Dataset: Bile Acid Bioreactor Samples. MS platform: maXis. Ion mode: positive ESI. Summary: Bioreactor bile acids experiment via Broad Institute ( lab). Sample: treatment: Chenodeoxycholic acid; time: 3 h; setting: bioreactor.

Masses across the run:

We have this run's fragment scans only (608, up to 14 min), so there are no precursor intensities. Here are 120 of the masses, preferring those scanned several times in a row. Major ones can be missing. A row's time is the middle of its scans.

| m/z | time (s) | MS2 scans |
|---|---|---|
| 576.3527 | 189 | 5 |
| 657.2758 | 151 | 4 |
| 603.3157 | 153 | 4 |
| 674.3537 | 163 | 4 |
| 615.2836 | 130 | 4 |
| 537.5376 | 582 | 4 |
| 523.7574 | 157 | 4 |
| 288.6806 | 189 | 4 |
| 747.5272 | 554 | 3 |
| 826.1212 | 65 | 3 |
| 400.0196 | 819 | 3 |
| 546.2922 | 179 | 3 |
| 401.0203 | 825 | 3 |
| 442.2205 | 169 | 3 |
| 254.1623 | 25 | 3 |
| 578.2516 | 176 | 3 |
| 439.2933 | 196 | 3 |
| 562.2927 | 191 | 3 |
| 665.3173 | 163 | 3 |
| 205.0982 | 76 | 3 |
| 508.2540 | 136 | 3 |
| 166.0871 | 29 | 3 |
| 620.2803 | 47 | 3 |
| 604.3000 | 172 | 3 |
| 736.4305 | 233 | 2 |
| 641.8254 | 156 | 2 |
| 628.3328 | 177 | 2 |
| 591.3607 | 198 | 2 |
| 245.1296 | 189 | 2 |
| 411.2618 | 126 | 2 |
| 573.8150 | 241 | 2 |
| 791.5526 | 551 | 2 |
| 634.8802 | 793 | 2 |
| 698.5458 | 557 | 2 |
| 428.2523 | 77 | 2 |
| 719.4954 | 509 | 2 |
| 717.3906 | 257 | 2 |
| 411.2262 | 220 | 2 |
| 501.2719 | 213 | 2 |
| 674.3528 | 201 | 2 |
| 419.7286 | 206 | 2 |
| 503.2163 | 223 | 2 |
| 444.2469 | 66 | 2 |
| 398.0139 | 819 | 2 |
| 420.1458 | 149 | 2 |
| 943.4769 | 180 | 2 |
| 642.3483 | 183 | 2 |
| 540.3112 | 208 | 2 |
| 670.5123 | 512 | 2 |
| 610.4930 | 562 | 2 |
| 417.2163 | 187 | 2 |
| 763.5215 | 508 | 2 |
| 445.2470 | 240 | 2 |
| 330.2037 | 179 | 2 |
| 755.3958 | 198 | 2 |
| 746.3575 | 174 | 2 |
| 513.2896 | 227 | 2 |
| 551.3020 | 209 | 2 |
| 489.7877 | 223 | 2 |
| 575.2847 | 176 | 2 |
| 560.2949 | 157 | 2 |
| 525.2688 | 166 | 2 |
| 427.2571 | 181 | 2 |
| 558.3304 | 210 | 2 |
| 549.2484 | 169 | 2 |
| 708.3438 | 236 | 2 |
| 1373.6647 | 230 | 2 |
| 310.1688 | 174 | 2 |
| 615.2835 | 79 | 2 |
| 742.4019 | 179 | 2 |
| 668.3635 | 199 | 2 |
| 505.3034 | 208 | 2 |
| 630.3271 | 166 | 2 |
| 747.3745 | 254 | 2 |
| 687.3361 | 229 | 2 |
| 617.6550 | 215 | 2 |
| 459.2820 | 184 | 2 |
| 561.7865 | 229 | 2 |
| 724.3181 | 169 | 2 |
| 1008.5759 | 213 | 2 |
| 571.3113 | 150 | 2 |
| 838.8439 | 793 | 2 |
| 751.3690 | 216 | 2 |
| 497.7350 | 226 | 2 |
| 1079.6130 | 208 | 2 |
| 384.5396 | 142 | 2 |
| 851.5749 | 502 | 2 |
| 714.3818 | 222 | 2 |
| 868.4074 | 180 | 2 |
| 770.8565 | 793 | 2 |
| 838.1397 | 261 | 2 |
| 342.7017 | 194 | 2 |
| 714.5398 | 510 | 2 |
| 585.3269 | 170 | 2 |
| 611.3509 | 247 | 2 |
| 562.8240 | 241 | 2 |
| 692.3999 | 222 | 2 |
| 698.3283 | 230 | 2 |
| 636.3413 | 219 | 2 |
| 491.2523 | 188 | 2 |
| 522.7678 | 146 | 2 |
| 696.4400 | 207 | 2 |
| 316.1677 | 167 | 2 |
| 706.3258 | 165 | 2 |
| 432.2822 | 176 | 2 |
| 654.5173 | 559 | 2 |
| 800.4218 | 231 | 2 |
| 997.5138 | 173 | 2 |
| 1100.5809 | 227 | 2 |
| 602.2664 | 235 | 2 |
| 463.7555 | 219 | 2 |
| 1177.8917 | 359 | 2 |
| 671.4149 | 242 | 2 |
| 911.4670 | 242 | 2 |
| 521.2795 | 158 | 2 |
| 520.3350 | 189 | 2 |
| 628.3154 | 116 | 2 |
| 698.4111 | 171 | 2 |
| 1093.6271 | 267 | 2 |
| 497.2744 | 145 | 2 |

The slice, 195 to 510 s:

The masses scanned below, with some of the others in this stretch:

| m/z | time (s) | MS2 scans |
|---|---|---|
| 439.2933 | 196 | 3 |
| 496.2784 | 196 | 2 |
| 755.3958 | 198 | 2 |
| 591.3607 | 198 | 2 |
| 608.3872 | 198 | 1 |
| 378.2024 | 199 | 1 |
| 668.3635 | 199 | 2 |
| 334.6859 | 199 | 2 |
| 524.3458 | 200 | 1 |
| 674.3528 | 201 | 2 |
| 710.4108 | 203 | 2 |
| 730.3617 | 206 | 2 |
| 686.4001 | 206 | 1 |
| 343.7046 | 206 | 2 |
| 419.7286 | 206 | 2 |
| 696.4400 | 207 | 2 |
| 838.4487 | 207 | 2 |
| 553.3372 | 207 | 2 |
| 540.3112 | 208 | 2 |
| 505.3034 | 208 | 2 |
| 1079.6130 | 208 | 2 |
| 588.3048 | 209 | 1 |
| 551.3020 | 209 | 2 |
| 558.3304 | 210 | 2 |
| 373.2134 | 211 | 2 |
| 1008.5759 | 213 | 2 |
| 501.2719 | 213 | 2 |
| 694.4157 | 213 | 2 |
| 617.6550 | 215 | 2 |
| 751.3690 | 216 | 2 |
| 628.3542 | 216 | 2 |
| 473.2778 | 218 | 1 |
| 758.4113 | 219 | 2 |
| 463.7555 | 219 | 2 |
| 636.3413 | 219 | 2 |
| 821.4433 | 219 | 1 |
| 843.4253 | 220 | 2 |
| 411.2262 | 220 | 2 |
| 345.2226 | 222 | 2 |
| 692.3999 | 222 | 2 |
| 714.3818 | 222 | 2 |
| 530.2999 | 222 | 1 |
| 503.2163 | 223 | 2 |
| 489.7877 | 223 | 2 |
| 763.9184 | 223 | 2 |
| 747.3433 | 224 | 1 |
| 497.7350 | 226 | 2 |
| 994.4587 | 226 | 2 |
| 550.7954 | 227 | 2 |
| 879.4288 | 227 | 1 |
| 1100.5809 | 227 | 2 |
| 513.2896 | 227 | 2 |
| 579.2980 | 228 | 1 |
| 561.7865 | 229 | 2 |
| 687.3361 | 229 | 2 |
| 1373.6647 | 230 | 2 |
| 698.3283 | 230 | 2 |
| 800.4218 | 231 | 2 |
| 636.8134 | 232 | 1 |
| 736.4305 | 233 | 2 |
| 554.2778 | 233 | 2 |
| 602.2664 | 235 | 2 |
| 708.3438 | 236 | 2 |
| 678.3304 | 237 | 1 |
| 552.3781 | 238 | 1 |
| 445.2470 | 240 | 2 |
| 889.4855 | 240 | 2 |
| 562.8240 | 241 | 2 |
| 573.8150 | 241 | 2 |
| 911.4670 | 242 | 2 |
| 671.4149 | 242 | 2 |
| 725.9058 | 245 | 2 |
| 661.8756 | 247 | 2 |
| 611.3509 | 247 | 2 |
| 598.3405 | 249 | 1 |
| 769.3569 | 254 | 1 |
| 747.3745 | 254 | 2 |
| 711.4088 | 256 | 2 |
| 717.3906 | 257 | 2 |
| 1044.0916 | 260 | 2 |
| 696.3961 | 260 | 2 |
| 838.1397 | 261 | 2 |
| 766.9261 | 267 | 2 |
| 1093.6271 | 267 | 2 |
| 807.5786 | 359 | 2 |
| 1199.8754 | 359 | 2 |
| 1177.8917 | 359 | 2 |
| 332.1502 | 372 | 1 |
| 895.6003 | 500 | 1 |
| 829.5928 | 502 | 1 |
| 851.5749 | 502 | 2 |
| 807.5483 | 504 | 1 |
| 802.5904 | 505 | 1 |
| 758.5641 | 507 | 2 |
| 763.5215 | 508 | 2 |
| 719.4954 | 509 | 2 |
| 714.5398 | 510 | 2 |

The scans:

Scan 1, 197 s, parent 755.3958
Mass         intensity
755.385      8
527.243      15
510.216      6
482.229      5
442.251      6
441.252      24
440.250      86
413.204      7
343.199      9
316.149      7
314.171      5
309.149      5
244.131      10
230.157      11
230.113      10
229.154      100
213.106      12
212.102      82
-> C33H55N8O12+; most likely C33H54N8O12 as [M+H]+. No structure assigned.
Assigned peaks:
- 212.102: C9H14N3O3+

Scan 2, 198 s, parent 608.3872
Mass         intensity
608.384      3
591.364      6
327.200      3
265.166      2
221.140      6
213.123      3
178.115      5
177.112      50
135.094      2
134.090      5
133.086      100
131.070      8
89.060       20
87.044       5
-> [M+NH4]+ of C26H54O14. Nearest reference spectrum HO-PEG13-OH, OCCOCCOCCOCCOCCOCCOCCOCCOCCOCCOCCOCCOCCO; the fit is partial, so an isomer is as likely.
Assigned peaks:
- 608.384: C26H58NO14+ (precursor)
- 265.166: C12H25O6+
- 221.140: C10H21O5+
- 177.112: C8H17O4+
- 133.086: C6H13O3+
- 89.060: C4H9O2+
- 87.044: C4H7O2+

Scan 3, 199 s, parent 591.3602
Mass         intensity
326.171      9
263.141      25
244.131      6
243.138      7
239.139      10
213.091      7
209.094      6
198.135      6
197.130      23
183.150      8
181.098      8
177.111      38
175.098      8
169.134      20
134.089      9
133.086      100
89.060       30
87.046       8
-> Appears at about the same time as scan 2, and the two masses fit one molecule, C26H54O14, as [M+NH4]+ there and [M+H]+ here. [M+H]+ of C26H54O14, probably HO-PEG13-OH, OCCOCCOCCOCCOCCOCCOCCOCCOCCOCCOCCOCCOCCO. Likely class: Organooxygen compounds.
Assigned peaks:
- 263.141: C19H19O+
- 243.138: C16H19O2+
- 213.091: C14H13O2+
- 177.111: C8H17O4+ (piece *CCOCCOCCOCCO)
- 175.098: C8H15O4+
- 133.086: C6H13O3+ (piece *CCOCCOCCO)
- 89.060: C4H9O2+ (piece *CCOCCO)
- 87.046: C4H7O2+
Structure candidates for C26H54O14 [M+H]+, most likely first:
- HO-PEG13-OH, OCCOCCOCCOCCOCCOCCOCCOCCOCCOCCOCCOCCOCCO 0.82
- something else 0.18

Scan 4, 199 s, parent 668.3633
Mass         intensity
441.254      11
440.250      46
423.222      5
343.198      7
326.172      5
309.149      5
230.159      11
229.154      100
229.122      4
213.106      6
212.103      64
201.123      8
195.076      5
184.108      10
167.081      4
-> C30H50N7O10+; most likely C30H49N7O10 as [M+H]+. No structure assigned.
Assigned peaks:
- 229.154: C11H21N2O3+
- 212.103: C9H14N3O3+
- 201.123: C9H17N2O3+
- 195.076: C9H11N2O3+
- 184.108: C8H14N3O2+
- 167.081: C8H11N2O2+

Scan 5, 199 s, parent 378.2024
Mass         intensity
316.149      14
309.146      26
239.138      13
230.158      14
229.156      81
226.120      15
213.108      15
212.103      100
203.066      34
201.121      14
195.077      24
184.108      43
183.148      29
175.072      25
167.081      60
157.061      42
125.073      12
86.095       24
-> Reads as magnesium adduct ion (MgC18H30N2O5+).

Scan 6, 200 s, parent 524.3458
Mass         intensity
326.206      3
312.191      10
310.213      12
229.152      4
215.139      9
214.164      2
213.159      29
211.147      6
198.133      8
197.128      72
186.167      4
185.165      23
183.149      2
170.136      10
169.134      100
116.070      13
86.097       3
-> C26H46N5O6+; most likely C26H45N5O6 as [M+H]+. No structure assigned.
Assigned peaks:
- 215.139: C10H19N2O3+
- 213.159: C11H21N2O2+
- 211.147: C16H19+
- 197.128: C10H17N2O2+
- 185.165: C10H21N2O+
- 169.134: C9H17N2O+
- 116.070: C5H10NO2+
Structure candidates for C26H45N5O6 [M+H]+, most likely first:
- CC(C)CC(NC(=O)C(N)C(C)C)C(=O)N1CCCC1C(=O)NC(C(=O)N1CCCC1C(=O)O)C(C)C 0.45
- CCC(C)C(NC(=O)C(N)C(C)C)C(=O)N1CCCC1C(=O)NC(C(=O)N1CCCC1C(=O)O)C(C)C (in silico) 0.05
- something else 0.50

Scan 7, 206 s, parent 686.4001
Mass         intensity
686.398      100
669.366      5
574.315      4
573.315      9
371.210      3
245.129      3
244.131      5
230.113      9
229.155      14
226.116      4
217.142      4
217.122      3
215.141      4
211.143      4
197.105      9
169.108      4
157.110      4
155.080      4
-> [M+H]+ of C33H51N9O7; a weak lead is CCC(C)C(NC(=O)C1CCCN1C(=O)C(Cc1ccccc1)NC(=O)C1CCCN1C(=O)CNC(=O)C(N)CCCNC(=N)N)C(=O)O or something close to it. Likely class: Polypeptides. A better scan would help confirm this.
Assigned peaks:
- 686.398: C33H52N9O7+ (precursor)
- 669.366: C33H49N8O7+ (NH3 lost)
- 229.155: C11H21N2O3+
- 215.141: C10H19N2O3+
- 169.108: C7H13N4O+

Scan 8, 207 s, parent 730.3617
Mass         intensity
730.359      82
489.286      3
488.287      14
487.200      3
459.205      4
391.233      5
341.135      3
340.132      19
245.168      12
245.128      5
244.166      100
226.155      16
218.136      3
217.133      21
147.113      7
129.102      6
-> Comes out with scan 7, and the two masses fit one molecule, C33H51N9O7, as [M+H]+ there and [M+2Na-H]+ here. Going by this scan only: C35H52N7O8S+; most likely C35H51N7O8S as [M+H]+. No structure assigned.
Assigned peaks:
- 730.359: C35H52N7O8S+ (precursor)
- 245.128: C14H17N2O2+
- 244.166: C11H22N3O3+
- 226.155: C11H20N3O2+
- 217.133: C13H17N2O+
- 147.113: C6H15N2O2+
- 129.102: C6H13N2O+

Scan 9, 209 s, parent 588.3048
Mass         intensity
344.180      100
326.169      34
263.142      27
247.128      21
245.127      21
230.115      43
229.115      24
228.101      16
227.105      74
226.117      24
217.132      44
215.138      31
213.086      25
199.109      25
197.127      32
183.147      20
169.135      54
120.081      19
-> C29H42N5O8+; most likely C29H41N5O8 as [M+H]+. No structure assigned.
Assigned peaks:
- 247.128: C10H19N2O5+
- 230.115: C9H16N3O4+
- 229.115: C5H17N4O6+
- 215.138: C10H19N2O3+
- 213.086: C9H13N2O4+
- 199.109: C9H15N2O3+
- 169.135: C9H17N2O+
- 120.081: C8H10N+

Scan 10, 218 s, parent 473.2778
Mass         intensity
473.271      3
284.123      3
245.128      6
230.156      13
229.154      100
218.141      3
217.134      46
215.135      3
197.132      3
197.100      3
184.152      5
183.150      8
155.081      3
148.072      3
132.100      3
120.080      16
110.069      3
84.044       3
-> The ion is C25H37N4O5+.
Assigned peaks:
- 473.271: C25H37N4O5+ (precursor)
- 245.128: C14H17N2O2+
- 229.154: C11H21N2O3+
- 217.134: C13H17N2O+
- 183.150: C10H19N2O+
- 120.080: C8H10N+

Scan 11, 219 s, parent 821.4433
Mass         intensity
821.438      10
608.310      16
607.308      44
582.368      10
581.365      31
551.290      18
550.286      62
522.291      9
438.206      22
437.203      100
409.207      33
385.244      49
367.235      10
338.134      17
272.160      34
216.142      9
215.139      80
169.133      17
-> C38H61N8O12+; most likely C38H60N8O12 as [M+H]+. No structure assigned. Likely class: Polypeptides.
Assigned peaks:
- 821.438: C38H61N8O12+ (precursor)
- 169.133: C9H17N2O+
Structure candidates for C38H60N8O12 [M+H]+, most likely first:
- CC(C)CC(NC(=O)C(NC(=O)C1CCCN1C(=O)C(CCC(=O)O)NC(=O)C1CCC(=O)N1)C(C)C)C(=O)NCC(=O)N1CCCC1C(=O)NC(C(=O)O)C(C)C (in silico) 0.20
- something else 0.80

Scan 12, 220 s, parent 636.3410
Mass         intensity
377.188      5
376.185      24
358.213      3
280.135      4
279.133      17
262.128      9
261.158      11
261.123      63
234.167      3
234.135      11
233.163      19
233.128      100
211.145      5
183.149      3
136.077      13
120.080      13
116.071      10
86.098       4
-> C34H46N5O7+; most likely C34H45N5O7 as [M+H]+. No structure assigned.
Assigned peaks:
- 261.123: C14H17N2O3+
- 233.128: C13H17N2O2+
- 211.145: C11H19N2O2+
- 136.077: C8H10NO+
- 120.080: C8H10N+
- 116.071: C5H10NO2+
- 86.098: C5H12N+
Structure candidates for C34H45N5O7 [M+H]+, most likely first:
- CCC(C)C(NC(=O)C(N)Cc1ccccc1)C(=O)N1CCCC1C(=O)NC(Cc1ccc(O)cc1)C(=O)N1CCCC1C(=O)O (in silico) 0.07
- CC(C)CC(NC(=O)C(N)Cc1ccccc1)C(=O)N1CCCC1C(=O)NC(Cc1ccc(O)cc1)C(=O)N1CCCC1C(=O)O (in silico) 0.05
- something else 0.88

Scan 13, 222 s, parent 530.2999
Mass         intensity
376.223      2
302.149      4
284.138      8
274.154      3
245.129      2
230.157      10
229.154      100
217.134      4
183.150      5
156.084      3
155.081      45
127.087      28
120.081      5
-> C27H40N5O6+; most likely C27H39N5O6 as [M+H]+. No structure assigned.
Assigned peaks:
- 229.154: C11H21N2O3+
- 217.134: C13H17N2O+
- 183.150: C10H19N2O+
- 155.081: C7H11N2O2+
- 127.087: C6H11N2O+
- 120.081: C8H10N+
Structure candidates for C27H39N5O6 [M+H]+, most likely first:
- CCC(C)C(NC(=O)C1CCCN1C(=O)C(Cc1ccccc1)NC(=O)C1CCCN1C(=O)CN)C(=O)O 0.49
- CC(C)CC(NC(=O)C1CCCN1C(=O)C(Cc1ccccc1)NC(=O)C1CCCN1C(=O)CN)C(=O)O 0.21
- something else 0.30

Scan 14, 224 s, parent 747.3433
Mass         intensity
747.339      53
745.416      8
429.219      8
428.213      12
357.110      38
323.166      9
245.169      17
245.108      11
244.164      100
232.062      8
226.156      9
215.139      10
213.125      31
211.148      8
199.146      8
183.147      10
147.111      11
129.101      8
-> Tentative formulas, best first: C42H48N6O5P+, score 0.41. By mass alone: 147.111 C6H15N2O2+.

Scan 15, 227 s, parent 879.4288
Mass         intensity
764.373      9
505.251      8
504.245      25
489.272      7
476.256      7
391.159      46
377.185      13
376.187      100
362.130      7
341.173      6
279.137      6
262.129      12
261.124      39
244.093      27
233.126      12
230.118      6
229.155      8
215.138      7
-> C43H59N8O12+; most likely C43H58N8O12 as [M+H]+. No structure assigned.
Assigned peaks:
- 229.155: C11H21N2O3+

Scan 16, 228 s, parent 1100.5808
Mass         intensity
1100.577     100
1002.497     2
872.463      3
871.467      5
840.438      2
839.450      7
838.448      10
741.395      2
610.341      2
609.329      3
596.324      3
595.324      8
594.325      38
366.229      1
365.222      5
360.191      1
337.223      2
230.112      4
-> The ion is C55H78N11O13+.

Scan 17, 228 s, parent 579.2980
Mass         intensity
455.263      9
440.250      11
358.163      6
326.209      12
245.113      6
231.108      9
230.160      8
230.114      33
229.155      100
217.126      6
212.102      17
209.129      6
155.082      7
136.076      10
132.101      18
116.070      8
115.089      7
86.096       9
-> By mass alone: 116.070 C5H10NO2+, 86.096 C5H12N+.

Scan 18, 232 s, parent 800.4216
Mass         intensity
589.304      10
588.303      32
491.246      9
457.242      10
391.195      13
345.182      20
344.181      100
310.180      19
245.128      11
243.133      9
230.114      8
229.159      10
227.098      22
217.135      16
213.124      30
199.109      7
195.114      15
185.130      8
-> C39H58N7O11+; most likely C39H57N7O11 as [M+H]+. No structure assigned.
Assigned peaks:
- 245.128: C14H17N2O2+
- 229.159: C16H21O+
- 227.098: C5H15N4O6+
- 217.135: C13H17N2O+
- 213.124: C10H17N2O3+
- 199.109: C9H15N2O3+
- 195.114: C10H15N2O2+
- 185.130: C9H17N2O2+

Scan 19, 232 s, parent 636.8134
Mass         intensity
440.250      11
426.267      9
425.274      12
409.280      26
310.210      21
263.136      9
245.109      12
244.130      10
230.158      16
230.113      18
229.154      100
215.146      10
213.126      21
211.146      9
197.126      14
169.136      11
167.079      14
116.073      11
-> By mass alone: 169.136 C9H17N2O+, 116.073 C5H10NO2+.

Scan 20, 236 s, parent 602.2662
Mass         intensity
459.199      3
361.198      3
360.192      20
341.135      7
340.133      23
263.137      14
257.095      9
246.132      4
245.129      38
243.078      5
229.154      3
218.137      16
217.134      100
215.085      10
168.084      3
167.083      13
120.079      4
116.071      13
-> C29H40N5O7S+; most likely C29H39N5O7S as [M+H]+. No structure assigned.
Assigned peaks:
- 245.129: C14H17N2O2+
- 217.134: C13H17N2O+
- 167.083: C8H11N2O2+
- 116.071: C5H10NO2+
Structure candidates for C29H39N5O7S [M+H]+, most likely first:
- CSCCC(NC(=O)C1CCC(=O)N1)C(=O)N1CCCC1C(=O)NC(Cc1ccccc1)C(=O)N1CCCC1C(=O)O (in silico) 0.22
- something else 0.78

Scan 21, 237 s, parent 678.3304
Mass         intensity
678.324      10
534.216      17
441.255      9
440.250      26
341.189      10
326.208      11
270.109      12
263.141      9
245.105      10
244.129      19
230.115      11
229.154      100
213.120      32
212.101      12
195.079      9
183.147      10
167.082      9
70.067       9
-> By mass alone: 70.067 C4H8N+.

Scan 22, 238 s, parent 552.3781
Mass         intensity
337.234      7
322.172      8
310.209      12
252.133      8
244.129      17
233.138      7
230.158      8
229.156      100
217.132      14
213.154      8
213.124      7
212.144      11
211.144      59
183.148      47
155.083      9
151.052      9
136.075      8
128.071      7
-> Ion formula probably C28H50N5O6+.
Assigned peaks:
- 322.172: C11H24N5O6+
- 310.209: C11H28N5O5+
- 229.156: C11H21N2O3+
- 213.124: C10H17N2O3+
- 212.144: C15H18N+
- 211.144: C11H19N2O2+
- 155.083: C7H11N2O2+
- 151.052: C7H7N2O2+
- 136.075: C8H10NO+
- 128.071: C6H10NO2+
Structure candidates for C28H49N5O6 [M+H]+, most likely first:
- CCC(C)C(N)C(=O)N1CCCC1C(=O)NC(C(=O)N1CCCC1C(=O)NC(C(=O)O)C(C)CC)C(C)CC (in silico) 0.15
- something else 0.85

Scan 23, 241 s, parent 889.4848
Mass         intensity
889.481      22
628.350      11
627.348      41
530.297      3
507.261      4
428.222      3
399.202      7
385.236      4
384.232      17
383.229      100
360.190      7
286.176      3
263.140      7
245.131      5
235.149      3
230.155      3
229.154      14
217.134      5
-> [M+H]+ of C46H64N8O10; a weak lead is CCC(C)C(NC(=O)C1CCCN1C(=O)CNC(=O)C1CCCN1C(=O)C(Cc1ccccc1)NC(=O)C1CCCN1C(=O)C(Cc1ccc(O)cc1)NC(=O)C(N)C(C)C)C(=O)O or something close to it.
Assigned peaks:
- 889.481: C46H65N8O10+ (precursor)
- 263.140: C14H19N2O3+
- 217.134: C13H17N2O+
Structure candidates for C46H64N8O10 [M+H]+, most likely first:
- CCC(C)C(NC(=O)C1CCCN1C(=O)CNC(=O)C1CCCN1C(=O)C(Cc1ccccc1)NC(=O)C1CCCN1C(=O)C(Cc1ccc(O)cc1)NC(=O)C(N)C(C)C)C(=O)O 0.38
- something else 0.62

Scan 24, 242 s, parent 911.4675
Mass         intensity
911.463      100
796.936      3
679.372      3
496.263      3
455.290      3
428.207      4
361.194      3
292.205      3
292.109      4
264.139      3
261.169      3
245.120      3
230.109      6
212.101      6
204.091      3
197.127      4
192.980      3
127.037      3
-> Comes out with scan 23, and together they fit one molecule, C46H64N8O10, as [M+H]+ there and [M+Na]+ here. [M+Na]+ of C46H64N8O10; a weak lead is CCC(C)C(NC(=O)C1CCCN1C(=O)CNC(=O)C1CCCN1C(=O)C(Cc1ccccc1)NC(=O)C1CCCN1C(=O)C(Cc1ccc(O)cc1)NC(=O)C(N)C(C)C)C(=O)O or something close to it. Another ion of the same compound would help confirm this.

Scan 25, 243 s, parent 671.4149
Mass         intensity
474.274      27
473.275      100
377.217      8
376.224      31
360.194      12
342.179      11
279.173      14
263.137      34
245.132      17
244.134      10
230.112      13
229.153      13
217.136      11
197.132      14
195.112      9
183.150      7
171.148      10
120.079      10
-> [M+H]+ of C35H54N6O7; a weak lead is CC(C)CC(NC(=O)C(Cc1ccccc1)NC(=O)C1CCCN1C(=O)C1CCCN1C(=O)C(NC(=O)C(N)C(C)C)C(C)C)C(=O)O or something close to it.
Assigned peaks:
- 474.274: C24H36N5O5+ (C11H19NO2 lost)
- 245.132: C19H17+
- 244.134: C15H18NO2+
- 229.153: C11H21N2O3+
- 217.136: C13H17N2O+
- 197.132: C15H17+
- 195.112: C10H15N2O2+
- 183.150: C10H19N2O+
- 171.148: C9H19N2O+

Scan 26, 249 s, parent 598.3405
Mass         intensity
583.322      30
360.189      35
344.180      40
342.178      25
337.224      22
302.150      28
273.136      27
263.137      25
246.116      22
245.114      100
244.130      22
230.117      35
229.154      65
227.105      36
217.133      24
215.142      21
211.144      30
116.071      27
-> By mass alone: 116.071 C5H10NO2+.

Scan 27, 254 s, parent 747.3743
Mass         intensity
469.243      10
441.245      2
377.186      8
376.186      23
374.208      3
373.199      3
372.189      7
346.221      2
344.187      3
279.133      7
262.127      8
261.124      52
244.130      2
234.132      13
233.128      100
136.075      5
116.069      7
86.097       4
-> C39H51N6O9+; most likely C39H50N6O9 as [M+H]+. No structure assigned. Likely class: Polypeptides.
Assigned peaks:
- 261.124: C14H17N2O3+
- 233.128: C13H17N2O2+

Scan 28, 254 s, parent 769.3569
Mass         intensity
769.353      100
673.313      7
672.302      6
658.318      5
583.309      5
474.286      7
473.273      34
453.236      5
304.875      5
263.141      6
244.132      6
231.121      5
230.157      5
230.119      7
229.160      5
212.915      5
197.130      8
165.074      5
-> Appears at about the same time as scan 27, and together they fit one molecule, C39H50N6O9, as [M+H]+ there and [M+Na]+ here. So this ion is probably C39H50N6NaO9+.
Assigned peaks:
- 769.353: C39H50N6NaO9+ (precursor)
- 230.119: C14H16NO2+
- 229.160: C16H21O+

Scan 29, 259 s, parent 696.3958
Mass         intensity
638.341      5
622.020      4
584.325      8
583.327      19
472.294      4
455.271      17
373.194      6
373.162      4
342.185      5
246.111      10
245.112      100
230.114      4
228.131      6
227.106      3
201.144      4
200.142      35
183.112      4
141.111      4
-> Not annotated.

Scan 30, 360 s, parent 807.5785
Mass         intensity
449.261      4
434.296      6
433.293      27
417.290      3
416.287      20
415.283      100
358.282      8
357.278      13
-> The ion is C48H80NaO8+. Likely class: Steroids and steroid derivatives.

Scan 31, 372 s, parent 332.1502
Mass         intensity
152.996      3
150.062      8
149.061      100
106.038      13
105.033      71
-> [M+NH4]+ of C18H18O5: Diethylene glycol dibenzoate, O=C(OCCOCCOC(=O)c1ccccc1)c1ccccc1. Likely class: Benzene and substituted derivatives.
Assigned peaks:
- 149.061: C9H9O2+ (piece *CCOC(=O)c1ccccc1)
- 105.033: C7H5O+ benzoyl
Structure candidates for C18H18O5 [M+NH4]+, most likely first:
- Diethylene glycol dibenzoate, O=C(OCCOCCOC(=O)c1ccccc1)c1ccccc1 0.96
- something else 0.04

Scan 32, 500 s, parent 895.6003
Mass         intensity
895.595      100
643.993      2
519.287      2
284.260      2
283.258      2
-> Ion formula probably C44H88NaO16+. A better scan would help confirm this.

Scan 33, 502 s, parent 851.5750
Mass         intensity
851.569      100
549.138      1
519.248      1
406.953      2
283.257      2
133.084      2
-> Ion formula probably C42H84NaO15+. Another ion of the same compound would help confirm this.

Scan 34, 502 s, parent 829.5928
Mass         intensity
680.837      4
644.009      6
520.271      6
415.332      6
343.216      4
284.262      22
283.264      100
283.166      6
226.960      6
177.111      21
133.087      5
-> [M+H]+ of C42H84O15; a weak lead is CCCCCCCCCCCCCCCC(=O)OCCOCCOCCOCCOCCOCCOCCOCCOCCOCCOCCOCCOCCO or something close to it.
Assigned peaks:
- 415.332: C31H43+
- 283.264: C18H35O2+
- 177.111: C8H17O4+
- 133.087: C6H13O3+

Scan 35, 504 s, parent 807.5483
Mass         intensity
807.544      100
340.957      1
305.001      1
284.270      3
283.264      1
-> [M+Na]+ of C40H80O14; a weak lead is CCCCCCCCCCCCCCCC(=O)OCCOCCOCCOCCOCCOCCOCCOCCOCCOCCOCCOCCO or something close to it. Another ion of the same compound would help confirm this.
Assigned peaks:
- 807.544: C40H80NaO14+ (precursor)
- 283.264: C18H35O2+

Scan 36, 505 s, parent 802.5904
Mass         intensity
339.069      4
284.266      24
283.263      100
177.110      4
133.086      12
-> Elutes with scan 35, and together they fit one molecule, C40H80O14, as [M+Na]+ there and [M+NH4]+ here. [M+NH4]+ of C40H80O14; a weak lead is CCCCCCCCCCCCCCCC(=O)OCCOCCOCCOCCOCCOCCOCCOCCOCCOCCOCCOCCO or something close to it. A better scan would help confirm this.
Assigned peaks:
- 283.263: C18H35O2+
- 133.086: C6H13O3+

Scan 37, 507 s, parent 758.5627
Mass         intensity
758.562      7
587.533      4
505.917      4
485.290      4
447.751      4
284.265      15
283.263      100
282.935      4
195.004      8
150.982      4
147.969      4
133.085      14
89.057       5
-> Ion formula probably C38H80NO13+. Another ion of the same compound would help confirm this.
Assigned peaks:
- 758.562: C38H80NO13+ (precursor)
- 283.263: C18H35O2+
- 133.085: C6H13O3+

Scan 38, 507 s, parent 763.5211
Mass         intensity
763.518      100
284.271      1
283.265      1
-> [M+Na]+ of C38H76O13; probably CCCCCCCCCCCCCCCC(=O)OCCOCCOCCOCCOCCOCCOCCOCCOCCOCCOCCO or a near isomer.
Assigned peaks:
- 763.518: C38H76NaO13+ (precursor)
- 283.265: C18H35O2+

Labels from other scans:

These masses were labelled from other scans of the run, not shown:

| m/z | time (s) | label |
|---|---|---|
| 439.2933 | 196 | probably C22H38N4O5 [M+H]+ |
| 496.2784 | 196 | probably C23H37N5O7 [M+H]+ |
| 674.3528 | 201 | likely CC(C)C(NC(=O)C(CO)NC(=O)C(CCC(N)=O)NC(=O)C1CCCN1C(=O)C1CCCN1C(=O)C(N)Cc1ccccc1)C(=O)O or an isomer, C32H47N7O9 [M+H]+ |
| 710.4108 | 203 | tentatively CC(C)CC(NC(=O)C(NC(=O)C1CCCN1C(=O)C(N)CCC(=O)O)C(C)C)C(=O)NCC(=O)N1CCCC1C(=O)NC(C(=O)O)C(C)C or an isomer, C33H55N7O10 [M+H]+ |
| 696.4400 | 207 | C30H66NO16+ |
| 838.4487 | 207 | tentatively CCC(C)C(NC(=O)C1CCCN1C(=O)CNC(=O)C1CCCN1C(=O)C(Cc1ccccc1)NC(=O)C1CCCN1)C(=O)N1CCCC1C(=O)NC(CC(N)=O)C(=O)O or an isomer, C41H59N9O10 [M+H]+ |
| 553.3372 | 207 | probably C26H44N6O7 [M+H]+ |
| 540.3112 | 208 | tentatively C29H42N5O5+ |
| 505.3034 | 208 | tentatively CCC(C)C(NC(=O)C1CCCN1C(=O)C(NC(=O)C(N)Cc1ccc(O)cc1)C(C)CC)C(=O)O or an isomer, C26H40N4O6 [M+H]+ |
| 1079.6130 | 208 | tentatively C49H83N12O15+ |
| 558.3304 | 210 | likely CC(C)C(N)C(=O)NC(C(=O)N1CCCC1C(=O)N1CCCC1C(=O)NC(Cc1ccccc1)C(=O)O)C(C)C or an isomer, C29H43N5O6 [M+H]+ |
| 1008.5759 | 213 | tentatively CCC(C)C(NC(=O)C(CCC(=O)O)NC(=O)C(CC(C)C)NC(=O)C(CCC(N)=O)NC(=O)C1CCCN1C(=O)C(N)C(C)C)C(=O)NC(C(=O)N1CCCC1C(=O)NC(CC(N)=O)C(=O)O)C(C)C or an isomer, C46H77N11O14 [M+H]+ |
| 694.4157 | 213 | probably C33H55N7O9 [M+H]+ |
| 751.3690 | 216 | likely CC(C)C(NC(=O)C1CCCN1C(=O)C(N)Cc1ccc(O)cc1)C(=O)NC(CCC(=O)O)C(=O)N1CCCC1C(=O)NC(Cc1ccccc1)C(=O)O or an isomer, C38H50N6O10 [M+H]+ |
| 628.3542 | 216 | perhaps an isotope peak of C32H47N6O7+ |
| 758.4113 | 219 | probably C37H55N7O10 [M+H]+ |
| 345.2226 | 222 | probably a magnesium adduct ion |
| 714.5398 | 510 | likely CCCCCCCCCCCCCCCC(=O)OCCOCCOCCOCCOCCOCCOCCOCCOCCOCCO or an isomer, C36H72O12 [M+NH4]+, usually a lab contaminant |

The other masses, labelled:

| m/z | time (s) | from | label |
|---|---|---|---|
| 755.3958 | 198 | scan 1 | probably C33H54N8O12 [M+H]+ |
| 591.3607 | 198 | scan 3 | likely HO-PEG13-OH, C26H54O14 [M+H]+, usually a lab contaminant |
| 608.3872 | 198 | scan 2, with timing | probably [M+NH4]+ of the molecule that gives 591.3607 (likely HO-PEG13-OH), usually a lab contaminant |
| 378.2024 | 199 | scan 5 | probably a magnesium adduct ion |
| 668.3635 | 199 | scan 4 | probably C30H49N7O10 [M+H]+ |
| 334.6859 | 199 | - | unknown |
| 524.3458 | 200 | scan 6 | probably C26H45N5O6 [M+H]+ |
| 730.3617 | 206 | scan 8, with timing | probably C35H51N7O8S [M+H]+, though it may just be [M+2Na-H]+ of the molecule that gives 686.4001 (C33H51N9O7) |
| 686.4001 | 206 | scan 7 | tentatively CCC(C)C(NC(=O)C1CCCN1C(=O)C(Cc1ccccc1)NC(=O)C1CCCN1C(=O)CNC(=O)C(N)CCCNC(=N)N)C(=O)O or an isomer, C33H51N9O7 [M+H]+ |
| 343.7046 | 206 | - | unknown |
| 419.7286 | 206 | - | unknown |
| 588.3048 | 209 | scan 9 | probably C29H41N5O8 [M+H]+ |
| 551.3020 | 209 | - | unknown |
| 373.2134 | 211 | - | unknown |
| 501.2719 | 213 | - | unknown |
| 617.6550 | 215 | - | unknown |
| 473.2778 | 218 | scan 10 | C25H37N4O5+ |
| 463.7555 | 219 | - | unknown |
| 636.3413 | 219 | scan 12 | probably C34H45N5O7 [M+H]+ |
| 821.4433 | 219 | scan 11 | probably C38H60N8O12 [M+H]+ |
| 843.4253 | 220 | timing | probably [M+Na]+ of the molecule that gives 821.4433 (C38H60N8O12) |
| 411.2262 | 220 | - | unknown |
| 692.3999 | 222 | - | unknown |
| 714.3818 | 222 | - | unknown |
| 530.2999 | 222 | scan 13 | probably C27H39N5O6 [M+H]+ |
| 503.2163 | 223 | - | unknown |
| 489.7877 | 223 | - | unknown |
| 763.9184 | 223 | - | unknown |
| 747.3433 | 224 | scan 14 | unknown |
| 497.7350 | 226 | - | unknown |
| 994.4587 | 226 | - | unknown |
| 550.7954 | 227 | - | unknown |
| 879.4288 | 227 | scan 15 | probably C43H58N8O12 [M+H]+ |
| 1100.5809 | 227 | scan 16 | probably C55H78N11O13+ |
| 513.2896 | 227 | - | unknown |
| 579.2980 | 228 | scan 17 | unknown |
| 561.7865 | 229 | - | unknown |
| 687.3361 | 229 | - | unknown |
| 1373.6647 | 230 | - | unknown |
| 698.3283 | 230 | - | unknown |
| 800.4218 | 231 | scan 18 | probably C39H57N7O11 [M+H]+ |
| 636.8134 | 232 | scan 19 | unknown |
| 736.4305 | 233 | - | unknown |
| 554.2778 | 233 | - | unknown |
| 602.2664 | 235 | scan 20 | probably C29H39N5O7S [M+H]+ |
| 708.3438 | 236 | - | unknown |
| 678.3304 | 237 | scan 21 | unknown |
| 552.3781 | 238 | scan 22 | tentatively C28H50N5O6+ |
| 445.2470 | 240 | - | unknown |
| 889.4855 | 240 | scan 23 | tentatively CCC(C)C(NC(=O)C1CCCN1C(=O)CNC(=O)C1CCCN1C(=O)C(Cc1ccccc1)NC(=O)C1CCCN1C(=O)C(Cc1ccc(O)cc1)NC(=O)C(N)C(C)C)C(=O)O or an isomer, C46H64N8O10 [M+H]+ |
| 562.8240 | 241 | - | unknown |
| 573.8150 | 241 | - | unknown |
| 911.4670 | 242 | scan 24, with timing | probably [M+Na]+ of the molecule that gives 889.4855 (C46H64N8O10) |
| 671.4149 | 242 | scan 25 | tentatively CC(C)CC(NC(=O)C(Cc1ccccc1)NC(=O)C1CCCN1C(=O)C1CCCN1C(=O)C(NC(=O)C(N)C(C)C)C(C)C)C(=O)O or an isomer, C35H54N6O7 [M+H]+ |
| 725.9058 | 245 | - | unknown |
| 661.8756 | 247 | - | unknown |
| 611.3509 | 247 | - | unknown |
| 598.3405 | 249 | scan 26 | unknown |
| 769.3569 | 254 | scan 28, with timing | probably [M+Na]+ of the molecule that gives 747.3745 (C39H50N6O9) |
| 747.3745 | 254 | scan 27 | probably C39H50N6O9 [M+H]+ |
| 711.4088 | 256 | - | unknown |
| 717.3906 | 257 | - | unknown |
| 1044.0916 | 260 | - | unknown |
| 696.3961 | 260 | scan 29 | unknown |
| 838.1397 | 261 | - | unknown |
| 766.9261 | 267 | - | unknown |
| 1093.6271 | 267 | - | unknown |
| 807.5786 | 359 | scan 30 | C48H80NaO8+ |
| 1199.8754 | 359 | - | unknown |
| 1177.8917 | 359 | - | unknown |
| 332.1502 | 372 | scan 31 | Diethylene glycol dibenzoate, C18H18O5 [M+NH4]+, usually a lab contaminant |
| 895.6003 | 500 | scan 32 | tentatively C44H88NaO16+, in a PEG-type series, so probably a contaminant |
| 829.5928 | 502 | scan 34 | tentatively CCCCCCCCCCCCCCCC(=O)OCCOCCOCCOCCOCCOCCOCCOCCOCCOCCOCCOCCOCCO or an isomer, C42H84O15 [M+H]+, usually a lab contaminant |
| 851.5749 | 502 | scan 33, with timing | probably [M+Na]+ of the molecule that gives 829.5928 (C42H84O15), usually a lab contaminant |
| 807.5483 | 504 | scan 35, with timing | probably [M+Na]+ of the molecule that gives 802.5904 (C40H80O14), usually a lab contaminant |
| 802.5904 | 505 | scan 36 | tentatively CCCCCCCCCCCCCCCC(=O)OCCOCCOCCOCCOCCOCCOCCOCCOCCOCCOCCOCCO or an isomer, C40H80O14 [M+NH4]+, usually a lab contaminant |
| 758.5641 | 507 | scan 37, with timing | probably [M+NH4]+ of the molecule that gives 763.5215 (C38H76O13), usually a lab contaminant |
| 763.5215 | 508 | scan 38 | likely CCCCCCCCCCCCCCCC(=O)OCCOCCOCCOCCOCCOCCOCCOCCOCCOCCOCCO or an isomer, C38H76O13 [M+Na]+, usually a lab contaminant |
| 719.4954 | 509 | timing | probably [M+Na]+ of the molecule that gives 714.5398 (C36H72O12), usually a lab contaminant |

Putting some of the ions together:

- At 198 s, 2 masses probably come from one molecule, likely HO-PEG13-OH (C26H54O14), usually a lab contaminant: 591.3607 [M+H]+ and 608.3872 [M+NH4]+.
- At 219 s, 2 masses probably come from one molecule, C38H60N8O12: 821.4433 [M+H]+ and 843.4253 [M+Na]+.
- At 240 s, 2 masses probably come from one molecule, tentatively CCC(C)C(NC(=O)C1CCCN1C(=O)CNC(=O)C1CCCN1C(=O)C(Cc1ccccc1)NC(=O)C1CCCN1C(=O)C(Cc1ccc(O)cc1)NC(=O)C(N)C(C)C)C(=O)O or an isomer (C46H64N8O10): 889.4855 [M+H]+ and 911.4670 [M+Na]+.
- At 254 s, 2 masses probably come from one molecule, C39H50N6O9: 747.3745 [M+H]+ and 769.3569 [M+Na]+.
- At 502 s, 2 masses probably come from one molecule, tentatively CCCCCCCCCCCCCCCC(=O)OCCOCCOCCOCCOCCOCCOCCOCCOCCOCCOCCOCCOCCO or an isomer (C42H84O15), usually a lab contaminant: 829.5928 [M+H]+ and 851.5749 [M+Na]+.
- At 505 s, 2 masses probably come from one molecule, tentatively CCCCCCCCCCCCCCCC(=O)OCCOCCOCCOCCOCCOCCOCCOCCOCCOCCOCCOCCO or an isomer (C40H80O14), usually a lab contaminant: 802.5904 [M+NH4]+ and 807.5483 [M+Na]+.
- At 508 s, 2 masses probably come from one molecule, likely CCCCCCCCCCCCCCCC(=O)OCCOCCOCCOCCOCCOCCOCCOCCOCCOCCOCCO or an isomer (C38H76O13), usually a lab contaminant: 763.5215 [M+Na]+ and 758.5641 [M+NH4]+.
- At 510 s, 2 masses probably come from one molecule, likely CCCCCCCCCCCCCCCC(=O)OCCOCCOCCOCCOCCOCCOCCOCCOCCOCCO or an isomer (C36H72O12), usually a lab contaminant: 714.5398 [M+NH4]+ and 719.4954 [M+Na]+.